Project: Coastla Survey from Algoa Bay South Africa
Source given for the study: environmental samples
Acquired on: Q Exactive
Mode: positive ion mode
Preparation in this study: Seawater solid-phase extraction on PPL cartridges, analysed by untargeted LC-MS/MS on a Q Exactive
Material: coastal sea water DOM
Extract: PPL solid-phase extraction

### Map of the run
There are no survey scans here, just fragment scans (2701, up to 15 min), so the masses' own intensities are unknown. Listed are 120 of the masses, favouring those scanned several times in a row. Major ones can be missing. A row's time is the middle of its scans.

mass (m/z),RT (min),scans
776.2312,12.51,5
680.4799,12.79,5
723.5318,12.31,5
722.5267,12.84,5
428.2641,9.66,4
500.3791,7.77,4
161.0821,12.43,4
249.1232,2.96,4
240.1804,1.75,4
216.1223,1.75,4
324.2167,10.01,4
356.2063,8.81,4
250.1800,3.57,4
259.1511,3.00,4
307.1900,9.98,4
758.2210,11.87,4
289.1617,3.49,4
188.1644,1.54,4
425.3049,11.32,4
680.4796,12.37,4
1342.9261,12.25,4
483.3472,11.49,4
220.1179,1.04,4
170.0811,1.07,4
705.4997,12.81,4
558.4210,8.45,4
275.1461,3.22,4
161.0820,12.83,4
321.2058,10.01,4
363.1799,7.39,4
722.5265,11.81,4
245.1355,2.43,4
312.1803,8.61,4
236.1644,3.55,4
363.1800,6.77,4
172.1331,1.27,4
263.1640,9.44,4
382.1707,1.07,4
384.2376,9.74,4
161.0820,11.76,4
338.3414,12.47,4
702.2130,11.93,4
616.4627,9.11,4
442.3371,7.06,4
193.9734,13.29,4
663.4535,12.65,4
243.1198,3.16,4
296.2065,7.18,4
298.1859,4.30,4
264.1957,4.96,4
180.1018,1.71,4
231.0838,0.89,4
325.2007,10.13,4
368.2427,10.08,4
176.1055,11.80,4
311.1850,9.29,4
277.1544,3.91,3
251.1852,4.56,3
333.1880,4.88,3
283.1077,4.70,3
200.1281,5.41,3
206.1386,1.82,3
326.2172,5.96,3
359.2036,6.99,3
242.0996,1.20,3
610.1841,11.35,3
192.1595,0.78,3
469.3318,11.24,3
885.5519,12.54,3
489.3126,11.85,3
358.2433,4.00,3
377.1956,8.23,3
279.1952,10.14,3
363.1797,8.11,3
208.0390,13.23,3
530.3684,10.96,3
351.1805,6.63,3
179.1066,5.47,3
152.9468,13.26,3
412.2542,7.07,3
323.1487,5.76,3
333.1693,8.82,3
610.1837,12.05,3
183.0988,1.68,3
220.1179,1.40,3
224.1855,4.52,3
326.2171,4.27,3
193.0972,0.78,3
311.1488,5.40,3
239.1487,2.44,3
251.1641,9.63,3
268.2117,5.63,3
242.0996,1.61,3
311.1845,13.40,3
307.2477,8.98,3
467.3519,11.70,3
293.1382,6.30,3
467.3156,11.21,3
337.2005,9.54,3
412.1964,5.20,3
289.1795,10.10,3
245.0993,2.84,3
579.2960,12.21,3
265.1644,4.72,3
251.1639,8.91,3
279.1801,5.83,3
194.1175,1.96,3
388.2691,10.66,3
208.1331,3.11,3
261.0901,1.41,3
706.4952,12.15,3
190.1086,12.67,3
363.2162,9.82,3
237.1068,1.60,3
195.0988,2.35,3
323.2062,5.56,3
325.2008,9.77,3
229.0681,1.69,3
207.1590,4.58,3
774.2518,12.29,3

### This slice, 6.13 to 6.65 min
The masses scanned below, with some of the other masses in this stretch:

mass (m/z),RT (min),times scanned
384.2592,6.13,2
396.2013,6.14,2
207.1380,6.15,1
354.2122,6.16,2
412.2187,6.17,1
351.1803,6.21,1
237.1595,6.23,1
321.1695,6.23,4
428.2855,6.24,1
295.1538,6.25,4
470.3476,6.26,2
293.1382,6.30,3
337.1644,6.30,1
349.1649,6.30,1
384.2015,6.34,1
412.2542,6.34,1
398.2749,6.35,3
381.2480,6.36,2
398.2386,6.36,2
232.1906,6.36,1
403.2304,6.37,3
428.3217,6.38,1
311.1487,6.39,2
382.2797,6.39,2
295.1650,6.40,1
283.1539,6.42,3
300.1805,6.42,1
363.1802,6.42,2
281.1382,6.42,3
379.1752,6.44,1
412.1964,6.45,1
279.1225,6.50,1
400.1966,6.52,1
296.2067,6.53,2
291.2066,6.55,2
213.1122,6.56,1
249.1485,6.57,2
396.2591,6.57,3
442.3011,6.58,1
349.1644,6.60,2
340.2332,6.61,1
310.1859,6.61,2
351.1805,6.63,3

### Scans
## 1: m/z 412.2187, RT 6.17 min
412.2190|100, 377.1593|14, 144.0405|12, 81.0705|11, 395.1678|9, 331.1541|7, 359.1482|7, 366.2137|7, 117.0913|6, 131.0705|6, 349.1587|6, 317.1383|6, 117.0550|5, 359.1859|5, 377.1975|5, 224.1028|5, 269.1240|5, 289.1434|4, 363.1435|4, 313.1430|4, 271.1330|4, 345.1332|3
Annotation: Neutral losses: CH2O2 to 366.2137. Small ions: 131.0705 C6H11O3+, 117.0913 C6H13O2+, 117.0550 C5H9O3+.

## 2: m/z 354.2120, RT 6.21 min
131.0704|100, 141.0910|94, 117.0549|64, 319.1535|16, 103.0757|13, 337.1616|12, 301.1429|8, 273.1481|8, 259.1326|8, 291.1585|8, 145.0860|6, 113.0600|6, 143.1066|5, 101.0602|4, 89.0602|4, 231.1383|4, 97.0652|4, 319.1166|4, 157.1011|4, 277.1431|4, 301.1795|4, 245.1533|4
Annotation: C15H32NO8+; most likely C15H28O8 as [M+NH4]+. No structure assigned.

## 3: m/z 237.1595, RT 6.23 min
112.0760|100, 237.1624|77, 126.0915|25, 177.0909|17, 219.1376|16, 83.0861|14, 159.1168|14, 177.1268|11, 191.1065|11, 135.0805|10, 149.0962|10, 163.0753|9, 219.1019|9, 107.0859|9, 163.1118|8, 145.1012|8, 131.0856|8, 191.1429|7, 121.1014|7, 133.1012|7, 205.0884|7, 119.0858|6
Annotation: Small ions: 159.1168 C12H15+, 149.0962 C10H13O+, 135.0805 C9H11O+, 126.0915 C7H12NO+, 112.0760 C6H10NO+. Ranked ion formulas (unconfirmed): C13H21N2O2+, score 0.41.

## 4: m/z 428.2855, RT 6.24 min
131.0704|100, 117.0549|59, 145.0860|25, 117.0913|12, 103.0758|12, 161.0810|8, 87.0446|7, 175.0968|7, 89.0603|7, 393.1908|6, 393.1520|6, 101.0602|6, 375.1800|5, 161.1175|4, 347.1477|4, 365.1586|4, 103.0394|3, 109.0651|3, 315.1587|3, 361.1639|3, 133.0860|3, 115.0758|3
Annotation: C19H42NO9+; most likely C19H38O9 as [M+NH4]+. No structure assigned.
Candidates for C19H38O9 [M+NH4]+, with the chance of each:
  COC(=O)CCOCCOCCOCCOCCOCCOCCOC(C)C (0.18)
  CCOCCOCCOCCOCCOCCOCCOCCC(=O)OCC (0.14)
  other (0.68)

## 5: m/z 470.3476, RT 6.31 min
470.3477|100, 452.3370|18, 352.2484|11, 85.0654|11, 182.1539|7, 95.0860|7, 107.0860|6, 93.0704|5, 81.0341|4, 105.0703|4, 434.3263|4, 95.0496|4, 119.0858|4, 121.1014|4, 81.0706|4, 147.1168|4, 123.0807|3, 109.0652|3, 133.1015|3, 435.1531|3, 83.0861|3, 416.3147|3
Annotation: Neutral losses: H2O to 452.3370, 2 H2O to 434.3263. [M+H]+ of C26H47NO6; a weak lead is CCCCC(O)C(O)C=CC=C(CCCCC1NC(C)CCCC1CC(=O)O)CC(O)CO or something close to it.
Candidates for C26H47NO6 [M+H]+, with the chance of each:
  CCCCC(O)C(O)C=CC=C(CCCCC1NC(C)CCCC1CC(=O)O)CC(O)CO (0.34)
  other (0.66)

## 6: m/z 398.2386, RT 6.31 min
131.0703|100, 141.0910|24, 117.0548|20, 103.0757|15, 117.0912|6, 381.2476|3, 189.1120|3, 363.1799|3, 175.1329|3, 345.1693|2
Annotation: Assigned product ions: 141.0910 C8H13O2+, 131.0703 C6H11O3+, 117.0548 C5H9O3+. C17H36NO9+; most likely C17H32O9 as [M+NH4]+. No structure assigned.

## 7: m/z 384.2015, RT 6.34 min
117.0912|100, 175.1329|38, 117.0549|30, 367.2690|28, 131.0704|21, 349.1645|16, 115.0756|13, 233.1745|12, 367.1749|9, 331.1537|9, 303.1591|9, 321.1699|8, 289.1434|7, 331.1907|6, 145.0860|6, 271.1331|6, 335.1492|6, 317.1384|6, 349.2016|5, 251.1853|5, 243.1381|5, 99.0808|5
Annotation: Neutral losses: H2O + NH3 to 349.1645. Fragments: 175.1329 C9H19O3+, 117.0912 C6H13O2+, 117.0549 C5H9O3+. C19H30NO7+; most likely C19H26O7 as [M+NH4]+. No structure assigned.

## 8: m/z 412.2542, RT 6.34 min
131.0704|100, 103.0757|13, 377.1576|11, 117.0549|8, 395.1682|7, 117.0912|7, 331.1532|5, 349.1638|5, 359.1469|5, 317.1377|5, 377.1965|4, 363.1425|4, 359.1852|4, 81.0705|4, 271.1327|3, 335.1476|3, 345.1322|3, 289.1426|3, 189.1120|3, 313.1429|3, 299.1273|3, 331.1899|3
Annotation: C18H38NO9+; most likely C18H34O9 as [M+NH4]+. No structure assigned.

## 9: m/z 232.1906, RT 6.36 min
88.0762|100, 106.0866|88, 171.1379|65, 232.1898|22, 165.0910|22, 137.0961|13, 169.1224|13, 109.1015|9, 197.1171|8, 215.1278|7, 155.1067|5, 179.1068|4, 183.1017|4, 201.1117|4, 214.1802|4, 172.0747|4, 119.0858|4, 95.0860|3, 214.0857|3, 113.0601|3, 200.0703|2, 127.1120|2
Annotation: Fragment formulas: 171.1379 C10H19O2+, 169.1224 C10H17O2+, 137.0961 C9H13O+, 109.1015 C8H13+, 106.0866 C4H12NO2+, 88.0762 C4H10NO+. Tentatively N,N-bis(2-hydroxyethyl)octanamide, CCCCCCCC(=O)N(CCO)CCO (C12H25NO3, [M+H]+). Class: Fatty Acyls.
Candidates for C12H25NO3 [M+H]+, with the chance of each:
  N,N-bis(2-hydroxyethyl)octanamide, CCCCCCCC(=O)N(CCO)CCO (0.61)
  other (0.39)

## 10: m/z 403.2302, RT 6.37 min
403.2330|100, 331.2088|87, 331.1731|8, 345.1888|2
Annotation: Ranked ion formulas (unconfirmed): C24H35O3S+, score 0.87. Under C24H35O3S+: assigned ions: 331.2088 C21H31OS+, 331.1731 C20H27O2S+.

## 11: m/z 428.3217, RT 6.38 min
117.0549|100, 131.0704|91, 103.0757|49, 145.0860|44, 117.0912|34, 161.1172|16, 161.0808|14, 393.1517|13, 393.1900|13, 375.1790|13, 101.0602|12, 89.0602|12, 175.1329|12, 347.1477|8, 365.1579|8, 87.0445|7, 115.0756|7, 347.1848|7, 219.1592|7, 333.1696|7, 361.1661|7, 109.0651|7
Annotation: Assigned ions: 161.1172 C8H17O3+, 145.0860 C7H13O3+, 131.0704 C6H11O3+, 117.0912 C6H13O2+, 117.0549 C5H9O3+, 103.0757 C5H11O2+. C20H46NO8+; most likely C20H42O8 as [M+NH4]+. No structure assigned.

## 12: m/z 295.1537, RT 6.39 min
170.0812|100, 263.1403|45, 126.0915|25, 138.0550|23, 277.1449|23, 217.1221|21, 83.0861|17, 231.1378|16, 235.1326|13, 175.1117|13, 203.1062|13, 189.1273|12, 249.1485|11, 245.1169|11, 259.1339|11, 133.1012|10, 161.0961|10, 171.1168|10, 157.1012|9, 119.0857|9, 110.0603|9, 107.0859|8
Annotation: Neutral losses: 2 H2O to 259.1339, CH2O2 to 249.1485, C2H4O2 to 235.1326, CH2O2 + H2O to 231.1378. C16H23O5+; most likely C16H22O5 as [M+H]+. No structure assigned.

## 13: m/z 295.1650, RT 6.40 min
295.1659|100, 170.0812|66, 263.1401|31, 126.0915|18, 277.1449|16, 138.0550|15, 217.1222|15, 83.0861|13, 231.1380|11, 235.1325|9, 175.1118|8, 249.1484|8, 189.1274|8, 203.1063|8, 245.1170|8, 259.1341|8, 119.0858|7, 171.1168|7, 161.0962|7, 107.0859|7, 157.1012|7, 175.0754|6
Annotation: Neutral losses: CH4O to 263.1401. Tentative composition C15H23N2O4+.

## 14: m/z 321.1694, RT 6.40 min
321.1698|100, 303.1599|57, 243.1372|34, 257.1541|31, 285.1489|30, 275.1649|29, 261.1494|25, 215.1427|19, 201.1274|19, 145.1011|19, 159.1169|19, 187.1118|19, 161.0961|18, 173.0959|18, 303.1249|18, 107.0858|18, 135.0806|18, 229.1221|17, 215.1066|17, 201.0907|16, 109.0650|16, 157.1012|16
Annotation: Neutral losses: H2O to 303.1599, 2 H2O to 285.1489, CH2O2 to 275.1649, CH2O2 + H2O to 257.1541. C18H25O5+; most likely C18H24O5 as [M+H]+. No structure assigned.

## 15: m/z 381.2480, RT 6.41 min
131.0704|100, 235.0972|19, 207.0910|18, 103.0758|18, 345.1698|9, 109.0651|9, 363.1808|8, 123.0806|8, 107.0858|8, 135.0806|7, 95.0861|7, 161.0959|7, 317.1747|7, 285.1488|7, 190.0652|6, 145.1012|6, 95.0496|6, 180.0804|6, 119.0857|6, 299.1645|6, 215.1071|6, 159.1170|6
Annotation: C18H37O8+; most likely C18H36O8 as [M+H]+. No structure assigned. A better scan would help confirm this.
Candidates for C18H36O8 [M+H]+, with the chance of each:
  CC(O)COC(C)COC(C)COC(C)COC(C)COC(C)C(=O)O (in silico) (0.07)
  CC(O)COC(C)COC(C)COC(C)C(=O)OC(C)COC(C)CO (0.04)
  other (0.89)

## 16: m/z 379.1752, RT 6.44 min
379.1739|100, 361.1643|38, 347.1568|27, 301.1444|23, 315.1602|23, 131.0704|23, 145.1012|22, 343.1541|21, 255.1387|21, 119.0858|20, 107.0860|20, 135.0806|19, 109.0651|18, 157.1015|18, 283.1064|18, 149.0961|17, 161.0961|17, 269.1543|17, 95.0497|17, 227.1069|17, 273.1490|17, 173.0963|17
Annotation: Neutral losses: H2O to 361.1643, 2 H2O to 343.1541, CH2O2 + H2O to 315.1602. C20H27O7+; most likely C20H26O7 as [M+H]+. No structure assigned.
Candidates for C20H26O7 [M+H]+, with the chance of each:
  Chaparrinone, CC1=CC(=O)C(O)C2(C)C1CC1OC(=O)CC3C(C)C(O)C4(O)OCC13C42 (0.19)
  COC1=C(CO)C2CC(=O)OC3CC4CCC(O)C(=O)C4(C)C(C1=O)C32C (0.07)
  other (0.74)

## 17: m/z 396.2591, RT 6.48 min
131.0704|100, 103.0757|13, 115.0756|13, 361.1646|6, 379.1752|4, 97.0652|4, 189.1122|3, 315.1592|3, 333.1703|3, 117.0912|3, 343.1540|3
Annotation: Tentative composition C18H38NO8+.

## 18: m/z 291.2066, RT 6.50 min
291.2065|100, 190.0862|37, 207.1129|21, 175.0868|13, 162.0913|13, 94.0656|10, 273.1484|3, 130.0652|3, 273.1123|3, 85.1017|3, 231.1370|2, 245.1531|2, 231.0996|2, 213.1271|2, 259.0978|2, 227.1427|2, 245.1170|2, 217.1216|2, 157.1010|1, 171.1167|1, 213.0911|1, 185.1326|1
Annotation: Assigned product ions: 207.1129 C11H15N2O2+, 190.0862 C11H12NO2+, 175.0868 C10H11N2O+, 162.0913 C10H12NO+, 130.0652 C9H8N+, 94.0656 C6H8N+. C17H27N2O2+; most likely C17H26N2O2 as [M+H]+. No structure assigned.

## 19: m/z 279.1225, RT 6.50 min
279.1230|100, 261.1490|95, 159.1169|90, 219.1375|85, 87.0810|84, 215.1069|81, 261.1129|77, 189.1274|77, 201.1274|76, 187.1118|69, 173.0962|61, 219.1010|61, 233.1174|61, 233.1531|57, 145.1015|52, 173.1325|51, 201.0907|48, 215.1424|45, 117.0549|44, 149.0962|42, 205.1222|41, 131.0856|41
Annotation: Neutral losses: H2O to 261.1129, CH2O2 to 233.1174, C2H4O2 to 219.1010, CH2O2 + H2O to 215.1069. C15H19O5+; most likely C15H18O5 as [M+H]+. No structure assigned. A better scan would help confirm this.

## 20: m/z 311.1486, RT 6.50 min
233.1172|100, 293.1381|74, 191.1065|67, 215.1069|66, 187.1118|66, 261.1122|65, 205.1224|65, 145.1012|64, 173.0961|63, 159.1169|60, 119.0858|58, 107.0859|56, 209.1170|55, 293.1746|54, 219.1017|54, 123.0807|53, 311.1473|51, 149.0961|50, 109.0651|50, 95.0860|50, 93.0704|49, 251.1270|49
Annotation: C16H23O6+; most likely C16H22O6 as [M+H]+. No structure assigned.

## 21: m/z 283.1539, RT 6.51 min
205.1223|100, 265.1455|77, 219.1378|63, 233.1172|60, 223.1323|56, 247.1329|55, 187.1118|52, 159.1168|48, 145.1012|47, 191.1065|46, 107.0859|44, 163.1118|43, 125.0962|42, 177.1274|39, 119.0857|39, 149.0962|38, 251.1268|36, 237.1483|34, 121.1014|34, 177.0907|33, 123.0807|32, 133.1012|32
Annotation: Neutral losses: CH4O to 251.1268, 2 H2O to 247.1329, C2H4O2 to 223.1323, CH2O2 + H2O to 219.1378. C15H23O5+; most likely C15H22O5 as [M+H]+. No structure assigned.

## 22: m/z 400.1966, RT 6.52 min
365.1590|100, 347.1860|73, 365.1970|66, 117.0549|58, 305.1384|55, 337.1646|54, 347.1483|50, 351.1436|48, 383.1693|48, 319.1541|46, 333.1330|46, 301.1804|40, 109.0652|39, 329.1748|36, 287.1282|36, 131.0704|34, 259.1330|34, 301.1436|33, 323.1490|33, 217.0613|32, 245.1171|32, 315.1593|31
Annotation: Assigned ions: 365.1590 C19H25O7+, 305.1384 C17H21O5+, 117.0549 C5H9O3+. C19H30NO8+; most likely C19H26O8 as [M+NH4]+. No structure assigned.

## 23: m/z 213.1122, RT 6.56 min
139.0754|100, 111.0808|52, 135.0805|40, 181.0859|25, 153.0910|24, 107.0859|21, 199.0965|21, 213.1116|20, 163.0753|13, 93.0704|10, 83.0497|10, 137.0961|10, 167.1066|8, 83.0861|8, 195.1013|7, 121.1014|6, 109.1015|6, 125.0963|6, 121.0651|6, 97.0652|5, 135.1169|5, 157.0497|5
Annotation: Fragment formulas: 139.0754 C8H11O2+, 111.0808 C7H11O+. The ion is C11H17O4+.

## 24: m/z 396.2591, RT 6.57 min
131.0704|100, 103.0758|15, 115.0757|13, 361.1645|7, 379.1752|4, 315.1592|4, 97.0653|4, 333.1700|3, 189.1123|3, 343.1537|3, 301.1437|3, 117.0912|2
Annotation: Tentative composition C18H38NO8+.

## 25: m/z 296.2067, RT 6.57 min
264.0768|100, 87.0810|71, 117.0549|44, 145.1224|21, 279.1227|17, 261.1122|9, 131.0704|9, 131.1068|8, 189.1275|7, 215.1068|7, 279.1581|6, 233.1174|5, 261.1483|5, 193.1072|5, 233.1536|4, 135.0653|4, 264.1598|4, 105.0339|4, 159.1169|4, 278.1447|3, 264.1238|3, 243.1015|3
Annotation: C13H30NO6+; most likely C13H26O6 as [M+NH4]+. No structure assigned.

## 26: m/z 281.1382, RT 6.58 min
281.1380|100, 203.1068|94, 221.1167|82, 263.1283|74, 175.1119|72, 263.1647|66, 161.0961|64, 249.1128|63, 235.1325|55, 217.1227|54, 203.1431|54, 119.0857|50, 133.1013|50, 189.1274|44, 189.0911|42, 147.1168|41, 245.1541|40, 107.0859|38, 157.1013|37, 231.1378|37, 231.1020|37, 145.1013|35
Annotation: Peaks explained: 221.1167 C13H17O3+, 203.1068 C13H15O2+. The ion is C15H21O5+.

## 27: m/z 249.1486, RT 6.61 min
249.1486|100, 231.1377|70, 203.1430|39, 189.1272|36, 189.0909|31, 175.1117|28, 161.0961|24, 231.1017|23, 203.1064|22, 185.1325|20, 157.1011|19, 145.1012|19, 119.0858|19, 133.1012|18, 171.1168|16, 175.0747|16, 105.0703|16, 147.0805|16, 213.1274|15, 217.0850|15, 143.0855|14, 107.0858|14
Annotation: Assigned ions: 231.1377 C15H19O2+, 203.1430 C14H19O+, 189.1272 C13H17O+, 189.0909 C12H13O2+. The ion is C15H21O3+. Class: Prenol lipids.

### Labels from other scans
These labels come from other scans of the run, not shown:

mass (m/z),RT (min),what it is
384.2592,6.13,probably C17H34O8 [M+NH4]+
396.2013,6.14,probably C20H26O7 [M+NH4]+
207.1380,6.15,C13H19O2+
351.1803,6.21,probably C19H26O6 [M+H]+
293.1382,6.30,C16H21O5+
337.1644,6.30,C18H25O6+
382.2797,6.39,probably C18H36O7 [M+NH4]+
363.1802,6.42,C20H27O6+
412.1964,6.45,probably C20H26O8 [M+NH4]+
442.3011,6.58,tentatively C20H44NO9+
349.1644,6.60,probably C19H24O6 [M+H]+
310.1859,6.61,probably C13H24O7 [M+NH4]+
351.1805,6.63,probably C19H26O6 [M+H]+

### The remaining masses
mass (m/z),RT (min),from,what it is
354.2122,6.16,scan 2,probably C15H28O8 [M+NH4]+
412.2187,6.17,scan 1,unknown
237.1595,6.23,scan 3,unknown
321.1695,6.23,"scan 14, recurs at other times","probably C18H24O5 [M+H]+ (perhaps background, or a peak's tail)"
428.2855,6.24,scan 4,probably C19H38O9 [M+NH4]+
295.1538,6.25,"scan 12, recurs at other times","probably C16H22O5 [M+H]+ (perhaps background, or a peak's tail)"
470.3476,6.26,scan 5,"tentatively CCCCC(O)C(O)C=CC=C(CCCCC1NC(C)CCCC1CC(=O)O)CC(O)CO or an isomer, C26H47NO6 [M+H]+"
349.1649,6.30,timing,probably [M+H-H2O]+ of the molecule that gives 384.2015 (C19H26O7)
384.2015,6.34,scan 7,probably C19H26O7 [M+NH4]+
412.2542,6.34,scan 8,probably C18H34O9 [M+NH4]+
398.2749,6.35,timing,probably [M+NH4]+ of the molecule that gives 381.2480 (C18H36O8)
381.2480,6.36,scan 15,probably C18H36O8 [M+H]+
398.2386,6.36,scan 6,probably C17H32O9 [M+NH4]+
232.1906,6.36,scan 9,"tentatively N,N-bis(2-hydroxyethyl)octanamide, C12H25NO3 [M+H]+, usually a lab contaminant"
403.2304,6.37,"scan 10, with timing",probably [M+Na]+ of the molecule that gives 381.2480 (C18H36O8)
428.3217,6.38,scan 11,probably C20H42O8 [M+NH4]+
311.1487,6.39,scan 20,probably C16H22O6 [M+H]+
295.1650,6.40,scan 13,tentatively C15H23N2O4+
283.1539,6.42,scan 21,probably C15H22O5 [M+H]+
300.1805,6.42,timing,probably [M+NH4]+ of the molecule that gives 283.1539 (C15H22O5)
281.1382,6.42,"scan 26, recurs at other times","C15H21O5+ (perhaps background, or a peak's tail)"
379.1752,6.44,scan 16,probably C20H26O7 [M+H]+
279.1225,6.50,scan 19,probably C15H18O5 [M+H]+
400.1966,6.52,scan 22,probably C19H26O8 [M+NH4]+
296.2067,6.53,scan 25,probably C13H26O6 [M+NH4]+
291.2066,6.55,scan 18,probably C17H26N2O2 [M+H]+
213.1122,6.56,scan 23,C11H17O4+
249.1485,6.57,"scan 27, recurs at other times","C15H21O3+ (perhaps background, or a peak's tail)"
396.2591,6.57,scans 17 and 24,tentatively C18H38NO8+
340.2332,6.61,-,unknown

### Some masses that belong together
- At 6.34 min, 2 masses probably come from one molecule, C19H26O7: 384.2015 [M+NH4]+ and 349.1649 [M+H-H2O]+.
- At 6.36 min, 3 masses probably come from one molecule, C18H36O8: 381.2480 [M+H]+, 403.2304 [M+Na]+ and 398.2749 [M+NH4]+.
- At 6.42 min, 2 masses probably come from one molecule, C15H22O5: 283.1539 [M+H]+ and 300.1805 [M+NH4]+.